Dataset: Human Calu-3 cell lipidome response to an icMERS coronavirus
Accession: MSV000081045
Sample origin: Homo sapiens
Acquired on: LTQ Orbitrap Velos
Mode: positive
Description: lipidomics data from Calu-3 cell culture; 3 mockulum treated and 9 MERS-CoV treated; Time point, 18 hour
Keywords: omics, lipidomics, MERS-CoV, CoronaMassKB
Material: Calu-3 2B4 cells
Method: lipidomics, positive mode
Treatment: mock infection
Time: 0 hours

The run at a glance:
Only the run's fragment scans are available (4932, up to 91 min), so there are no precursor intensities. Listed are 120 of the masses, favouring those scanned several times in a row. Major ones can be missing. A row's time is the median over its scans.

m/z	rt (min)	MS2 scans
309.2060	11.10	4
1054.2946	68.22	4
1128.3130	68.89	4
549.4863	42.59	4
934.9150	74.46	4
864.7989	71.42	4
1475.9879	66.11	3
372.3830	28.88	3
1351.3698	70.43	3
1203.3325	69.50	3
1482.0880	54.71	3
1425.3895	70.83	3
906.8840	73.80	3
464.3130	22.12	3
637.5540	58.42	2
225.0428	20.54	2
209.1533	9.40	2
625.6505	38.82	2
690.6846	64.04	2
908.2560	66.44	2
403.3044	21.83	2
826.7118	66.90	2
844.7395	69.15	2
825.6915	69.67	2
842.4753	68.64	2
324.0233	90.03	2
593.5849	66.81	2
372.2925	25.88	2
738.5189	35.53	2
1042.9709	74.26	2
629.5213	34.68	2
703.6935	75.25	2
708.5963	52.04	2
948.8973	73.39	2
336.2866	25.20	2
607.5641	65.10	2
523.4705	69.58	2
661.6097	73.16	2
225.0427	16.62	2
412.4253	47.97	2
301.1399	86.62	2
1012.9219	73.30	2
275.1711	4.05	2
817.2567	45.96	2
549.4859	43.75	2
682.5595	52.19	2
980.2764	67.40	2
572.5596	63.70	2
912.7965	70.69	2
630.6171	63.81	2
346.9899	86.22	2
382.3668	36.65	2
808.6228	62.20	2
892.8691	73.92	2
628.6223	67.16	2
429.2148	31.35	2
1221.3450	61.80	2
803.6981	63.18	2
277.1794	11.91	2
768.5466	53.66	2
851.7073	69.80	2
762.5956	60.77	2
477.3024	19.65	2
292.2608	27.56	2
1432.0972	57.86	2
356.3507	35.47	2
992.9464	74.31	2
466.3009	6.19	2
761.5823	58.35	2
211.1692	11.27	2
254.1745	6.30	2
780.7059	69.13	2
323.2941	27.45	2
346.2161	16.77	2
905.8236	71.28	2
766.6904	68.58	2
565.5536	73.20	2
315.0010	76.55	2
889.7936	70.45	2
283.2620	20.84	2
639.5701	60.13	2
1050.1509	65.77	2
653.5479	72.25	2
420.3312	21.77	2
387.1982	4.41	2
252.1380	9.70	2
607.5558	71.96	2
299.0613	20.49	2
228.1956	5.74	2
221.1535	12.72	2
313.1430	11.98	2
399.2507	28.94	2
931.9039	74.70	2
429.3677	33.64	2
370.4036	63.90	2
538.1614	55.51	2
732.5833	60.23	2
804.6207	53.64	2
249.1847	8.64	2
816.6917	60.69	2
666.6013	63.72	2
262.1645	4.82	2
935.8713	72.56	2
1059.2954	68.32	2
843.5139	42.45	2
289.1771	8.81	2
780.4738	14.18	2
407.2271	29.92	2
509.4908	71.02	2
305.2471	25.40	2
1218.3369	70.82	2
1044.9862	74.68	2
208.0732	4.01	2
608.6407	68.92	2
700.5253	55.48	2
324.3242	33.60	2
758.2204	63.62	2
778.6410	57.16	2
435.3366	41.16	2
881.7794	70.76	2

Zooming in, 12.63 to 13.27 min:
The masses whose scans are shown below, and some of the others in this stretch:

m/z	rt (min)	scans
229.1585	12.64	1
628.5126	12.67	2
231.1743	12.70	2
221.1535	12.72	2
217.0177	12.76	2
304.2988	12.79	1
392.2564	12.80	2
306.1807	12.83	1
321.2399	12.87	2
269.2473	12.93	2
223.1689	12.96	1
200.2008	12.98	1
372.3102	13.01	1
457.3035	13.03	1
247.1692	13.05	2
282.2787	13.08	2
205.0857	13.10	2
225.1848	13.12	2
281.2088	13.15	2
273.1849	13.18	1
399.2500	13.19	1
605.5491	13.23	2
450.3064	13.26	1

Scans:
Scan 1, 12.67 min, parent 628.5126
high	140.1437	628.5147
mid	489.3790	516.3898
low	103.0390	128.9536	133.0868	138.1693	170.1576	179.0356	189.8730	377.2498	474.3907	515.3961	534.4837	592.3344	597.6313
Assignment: Formula candidates: C36H70NO7+ 0.84. Assuming C36H70NO7+: assigned product ions: 516.3898 C28H54NO7+, 515.3961 C29H55O7+, 489.3790 C27H53O7+, 140.1437 C9H18N+, 103.0390 C4H7O3+.

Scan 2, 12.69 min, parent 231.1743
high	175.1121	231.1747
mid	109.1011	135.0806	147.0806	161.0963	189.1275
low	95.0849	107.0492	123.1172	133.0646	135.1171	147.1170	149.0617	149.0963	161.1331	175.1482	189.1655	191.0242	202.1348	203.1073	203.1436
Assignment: Ion formula C16H23O+; adduct and structure open. (p = 0.99).
Annotated peaks:
- m/z 231.1747 C16H23O+ (precursor)
- m/z 203.1436 C14H19O+
- m/z 189.1275 C13H17O+
- m/z 175.1482 C13H19+
- m/z 175.1121 C12H15O+
- m/z 161.1331 C12H17+
- m/z 161.0963 C11H13O+
- m/z 149.0963 C10H13O+
- m/z 147.1170 C11H15+
- m/z 147.0806 C10H11O+
- m/z 135.1171 C10H15+
- m/z 135.0806 C9H11O+
- m/z 133.0646 C9H9O+
- m/z 123.1172 C9H15+
- m/z 109.1011 C8H13+
- m/z 107.0492 C7H7O+

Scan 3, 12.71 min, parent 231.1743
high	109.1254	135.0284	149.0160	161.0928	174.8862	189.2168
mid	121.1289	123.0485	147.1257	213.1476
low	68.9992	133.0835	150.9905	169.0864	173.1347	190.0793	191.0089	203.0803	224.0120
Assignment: Ion formula C16H23O+; adduct and structure open. This scan alone may not settle the call. Some main peaks are unassigned, so the spectrum may be mixed.

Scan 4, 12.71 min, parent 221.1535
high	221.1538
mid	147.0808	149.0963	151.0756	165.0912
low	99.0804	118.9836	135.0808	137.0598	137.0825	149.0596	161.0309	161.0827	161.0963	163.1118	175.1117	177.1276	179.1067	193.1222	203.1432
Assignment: Ion formula C14H21O2+; adduct and structure open. (p = 1.00). Class: Organooxygen compounds.
Annotated peaks:
- m/z 221.1538 C14H21O2+ (precursor)
- m/z 203.1432 C14H19O+
- m/z 193.1222 C12H17O2+
- m/z 179.1067 C11H15O2+
- m/z 177.1276 C12H17O+
- m/z 175.1117 C12H15O+
- m/z 165.0912 C10H13O2+
- m/z 163.1118 C11H15O+
- m/z 161.0963 C11H13O+
- m/z 151.0756 C9H11O2+
- m/z 149.0963 C10H13O+
- m/z 149.0596 C9H9O2+
- m/z 147.0808 C10H11O+
- m/z 137.0598 C8H9O2+
- m/z 135.0808 C9H11O+
- m/z 99.0804 C6H11O+

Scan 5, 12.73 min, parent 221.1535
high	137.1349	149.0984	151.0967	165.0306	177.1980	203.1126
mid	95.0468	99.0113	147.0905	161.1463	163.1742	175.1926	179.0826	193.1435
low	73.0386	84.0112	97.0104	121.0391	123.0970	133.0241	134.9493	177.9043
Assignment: Ion formula C14H21O2+; adduct and structure open. This scan alone may not settle the call. Some main peaks are unassigned, so the spectrum may be mixed.

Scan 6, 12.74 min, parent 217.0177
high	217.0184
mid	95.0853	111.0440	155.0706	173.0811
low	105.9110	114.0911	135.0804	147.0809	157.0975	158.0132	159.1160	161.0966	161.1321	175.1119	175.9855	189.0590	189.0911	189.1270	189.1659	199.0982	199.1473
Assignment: No annotation.

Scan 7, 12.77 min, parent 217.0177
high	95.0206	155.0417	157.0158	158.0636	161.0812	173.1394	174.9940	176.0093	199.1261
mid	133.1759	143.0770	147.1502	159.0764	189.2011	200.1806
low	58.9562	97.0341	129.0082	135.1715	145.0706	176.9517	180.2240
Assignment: Unassigned.

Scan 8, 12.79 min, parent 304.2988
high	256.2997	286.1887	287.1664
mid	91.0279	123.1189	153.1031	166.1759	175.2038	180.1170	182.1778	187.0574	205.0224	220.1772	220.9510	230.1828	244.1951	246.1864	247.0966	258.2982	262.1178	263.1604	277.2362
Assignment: Best ion formula, uncertain: C21H38N+. Some main peaks are unassigned, so the spectrum may be mixed.

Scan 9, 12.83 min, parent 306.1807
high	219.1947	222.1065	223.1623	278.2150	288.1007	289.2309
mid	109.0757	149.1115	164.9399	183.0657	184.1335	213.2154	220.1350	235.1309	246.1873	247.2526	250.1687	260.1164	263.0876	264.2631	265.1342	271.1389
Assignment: Best ion formula, uncertain: C16H24N3O3+. This scan alone may not settle the call. Some main peaks are unassigned, so the spectrum may be mixed.

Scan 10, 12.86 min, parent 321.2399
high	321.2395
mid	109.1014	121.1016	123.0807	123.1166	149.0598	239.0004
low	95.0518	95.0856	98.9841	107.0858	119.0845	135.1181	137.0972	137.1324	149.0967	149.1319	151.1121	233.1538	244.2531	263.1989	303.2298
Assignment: Precursor loses H2O to 303.2298. Fragments with one fitting formula: 149.1319 C11H17+, 137.1324 C10H17+, 123.1166 C9H15+, 121.1016 C9H13+, 109.1014 C8H13+, 107.0858 C8H11+, 95.0856 C7H11+.

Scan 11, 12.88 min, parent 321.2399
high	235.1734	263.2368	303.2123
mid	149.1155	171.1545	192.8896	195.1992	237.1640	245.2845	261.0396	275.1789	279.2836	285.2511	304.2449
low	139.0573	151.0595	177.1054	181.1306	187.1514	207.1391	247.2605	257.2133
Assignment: Best ion formula, uncertain: C20H33O3+. This scan alone may not settle the call. Some main peaks are unassigned, so the spectrum may be mixed.

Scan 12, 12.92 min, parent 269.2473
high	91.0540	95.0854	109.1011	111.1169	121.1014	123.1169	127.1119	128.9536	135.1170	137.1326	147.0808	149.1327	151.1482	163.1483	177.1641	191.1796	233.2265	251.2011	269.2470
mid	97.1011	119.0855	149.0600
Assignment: Likely formula C17H32O2 ([M+H]+, ion C17H33O2+). (p = 0.85).
Annotated peaks:
- m/z 269.2470 C17H33O2+ (precursor)
- m/z 233.2265 C17H29+
- m/z 191.1796 C14H23+
- m/z 151.1482 C11H19+
- m/z 137.1326 C10H17+
- m/z 135.1170 C10H15+
- m/z 127.1119 C8H15O+
- m/z 123.1169 C9H15+
- m/z 121.1014 C9H13+
- m/z 119.0855 C9H11+
- m/z 111.1169 C8H15+
- m/z 109.1011 C8H13+
- m/z 97.1011 C7H13+
- m/z 95.0854 C7H11+
- m/z 91.0540 C7H7+

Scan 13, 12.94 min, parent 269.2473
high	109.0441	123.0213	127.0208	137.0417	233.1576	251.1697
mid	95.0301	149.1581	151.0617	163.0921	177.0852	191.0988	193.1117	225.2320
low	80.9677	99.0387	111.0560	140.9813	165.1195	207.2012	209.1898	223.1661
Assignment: Ion formula C17H33O2+; adduct and structure open. This scan alone may not settle the call. Some main peaks are unassigned, so the spectrum may be mixed.

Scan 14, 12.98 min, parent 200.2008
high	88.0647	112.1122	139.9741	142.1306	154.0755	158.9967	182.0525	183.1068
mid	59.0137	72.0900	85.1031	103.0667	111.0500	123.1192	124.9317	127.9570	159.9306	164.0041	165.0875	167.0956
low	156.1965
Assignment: Likely formula C12H25NO ([M+H]+, ion C12H26NO+). Some main peaks are unassigned, so the spectrum may be mixed.

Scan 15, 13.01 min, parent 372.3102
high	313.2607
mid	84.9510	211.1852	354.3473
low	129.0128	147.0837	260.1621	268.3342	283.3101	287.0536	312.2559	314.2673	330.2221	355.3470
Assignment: Ion formula C21H42NO4+; adduct and structure open. (p = 0.96) Class: Fatty Acyls. This scan alone may not settle the call.

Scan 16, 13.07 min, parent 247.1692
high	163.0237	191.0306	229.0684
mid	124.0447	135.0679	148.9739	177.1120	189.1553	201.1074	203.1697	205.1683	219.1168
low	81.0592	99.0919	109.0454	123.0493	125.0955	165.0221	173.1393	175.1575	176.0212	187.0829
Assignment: Ion formula C16H23O2+; adduct and structure open. This scan alone may not settle the call. Some main peaks are unassigned, so the spectrum may be mixed.

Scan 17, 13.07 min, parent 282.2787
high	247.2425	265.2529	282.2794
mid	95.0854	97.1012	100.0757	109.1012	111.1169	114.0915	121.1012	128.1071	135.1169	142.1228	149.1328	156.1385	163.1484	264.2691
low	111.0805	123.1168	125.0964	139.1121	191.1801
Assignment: Tentatively the lipid FA 18:1 amide (C18H35NO, [M+H]+). (p = 0.61).
Annotated peaks:
- m/z 282.2794 C18H36NO+ (precursor)
- m/z 265.2529 C18H33O+
- m/z 264.2691 C18H34N+
- m/z 247.2425 C18H31+
- m/z 156.1385 C9H18NO+
- m/z 149.1328 C11H17+
- m/z 142.1228 C8H16NO+
- m/z 139.1121 C9H15O+
- m/z 135.1169 C10H15+
- m/z 128.1071 C7H14NO+
- m/z 125.0964 C8H13O+
- m/z 123.1168 C9H15+
- m/z 121.1012 C9H13+
- m/z 114.0915 C6H12NO+
- m/z 111.1169 C8H15+
- m/z 111.0805 C7H11O+
- m/z 109.1012 C8H13+
- m/z 100.0757 C5H10NO+
- m/z 97.1012 C7H13+
- m/z 95.0854 C7H11+

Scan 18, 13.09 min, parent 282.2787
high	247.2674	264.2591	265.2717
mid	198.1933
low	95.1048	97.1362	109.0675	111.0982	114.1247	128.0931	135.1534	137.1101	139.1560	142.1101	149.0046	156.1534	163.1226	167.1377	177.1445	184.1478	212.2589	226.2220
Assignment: Best ion formula, uncertain: C18H36NO+. Some main peaks are unassigned, so the spectrum may be mixed.

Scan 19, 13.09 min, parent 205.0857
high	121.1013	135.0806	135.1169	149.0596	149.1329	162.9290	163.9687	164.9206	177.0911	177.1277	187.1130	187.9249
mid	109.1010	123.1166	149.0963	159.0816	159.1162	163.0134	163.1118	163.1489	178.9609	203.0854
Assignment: Best ion formula, uncertain: C12H13O3+. This spectrum alone may not be enough to confirm it.

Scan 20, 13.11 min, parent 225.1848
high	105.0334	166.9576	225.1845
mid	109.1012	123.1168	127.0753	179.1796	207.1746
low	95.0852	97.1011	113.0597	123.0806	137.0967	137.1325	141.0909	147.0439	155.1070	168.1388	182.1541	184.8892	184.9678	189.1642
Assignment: Likely formula C14H24O2 ([M+H]+, ion C14H25O2+).

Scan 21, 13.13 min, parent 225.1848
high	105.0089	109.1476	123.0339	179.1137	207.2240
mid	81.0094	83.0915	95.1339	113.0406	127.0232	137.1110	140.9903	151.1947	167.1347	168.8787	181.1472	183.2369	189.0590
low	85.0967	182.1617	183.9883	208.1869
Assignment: Ion formula C14H25O2+; adduct and structure open. This scan alone may not settle the call. Some main peaks are unassigned, so the spectrum may be mixed.

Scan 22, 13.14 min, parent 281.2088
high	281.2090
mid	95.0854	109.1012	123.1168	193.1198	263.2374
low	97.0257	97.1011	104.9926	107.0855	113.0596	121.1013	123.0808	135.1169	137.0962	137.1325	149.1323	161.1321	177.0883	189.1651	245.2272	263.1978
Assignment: Fragments with one fitting formula: 161.1321 C12H17+, 97.1011 C7H13+.

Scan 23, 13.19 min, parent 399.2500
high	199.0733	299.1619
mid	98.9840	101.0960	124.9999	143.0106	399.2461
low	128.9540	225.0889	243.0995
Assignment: [M+H]+ of Tri(butoxyethyl)phosphate (C18H39O7P); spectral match. CCCCOCCOP(=O)(OCCOCCCC)OCCOCCCC.
Annotated peaks:
- m/z 299.1619 C12H28O6P+
- m/z 243.0995 C8H20O6P+
- m/z 225.0889 C8H18O5P+
- m/z 199.0733 C6H16O5P+
- m/z 143.0106 C2H8O5P+
- m/z 124.9999 C2H6O4P+
- m/z 101.0960 C6H13O+
- m/z 98.9840 H4O4P+

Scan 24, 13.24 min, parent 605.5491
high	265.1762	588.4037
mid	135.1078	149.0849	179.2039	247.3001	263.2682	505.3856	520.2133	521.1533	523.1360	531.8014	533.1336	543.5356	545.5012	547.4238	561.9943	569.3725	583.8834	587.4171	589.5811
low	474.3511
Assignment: Ion formula C39H73O4+; adduct and structure open. This scan alone may not settle the call. Some main peaks are unassigned, so the spectrum may be mixed.

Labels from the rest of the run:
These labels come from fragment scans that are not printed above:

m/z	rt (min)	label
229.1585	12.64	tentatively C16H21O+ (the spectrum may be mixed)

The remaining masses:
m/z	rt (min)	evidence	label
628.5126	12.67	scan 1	no label
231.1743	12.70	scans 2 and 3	C16H23O+
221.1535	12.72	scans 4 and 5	C14H21O2+
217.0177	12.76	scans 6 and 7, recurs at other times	no label (perhaps background, or a peak's tail)
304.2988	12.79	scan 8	tentatively C21H38N+ (the spectrum may be mixed)
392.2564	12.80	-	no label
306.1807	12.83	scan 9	tentatively C16H24N3O3+ (the spectrum may be mixed)
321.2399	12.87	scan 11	tentatively C20H33O3+ (the spectrum may be mixed)
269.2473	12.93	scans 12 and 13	probably C17H32O2 [M+H]+
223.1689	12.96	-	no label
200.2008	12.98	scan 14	probably C12H25NO [M+H]+ (the spectrum may be mixed)
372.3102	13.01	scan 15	probably C21H42NO4+
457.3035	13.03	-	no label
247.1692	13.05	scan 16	probably C16H23O2+ (the spectrum may be mixed)
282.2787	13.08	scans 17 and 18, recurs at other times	tentatively FA 18:1 amide, C18H35NO [M+H]+, usually a lab contaminant (perhaps background, or a peak's tail)
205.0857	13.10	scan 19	tentatively C12H13O3+
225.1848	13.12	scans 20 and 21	probably C14H24O2 [M+H]+
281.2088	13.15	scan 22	no label
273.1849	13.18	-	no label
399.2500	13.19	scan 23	putatively Tri(butoxyethyl)phosphate, C18H39O7P [M+H]+, usually a lab contaminant
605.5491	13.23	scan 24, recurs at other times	probably C39H73O4+ (the spectrum may be mixed) (perhaps background, or a peak's tail)
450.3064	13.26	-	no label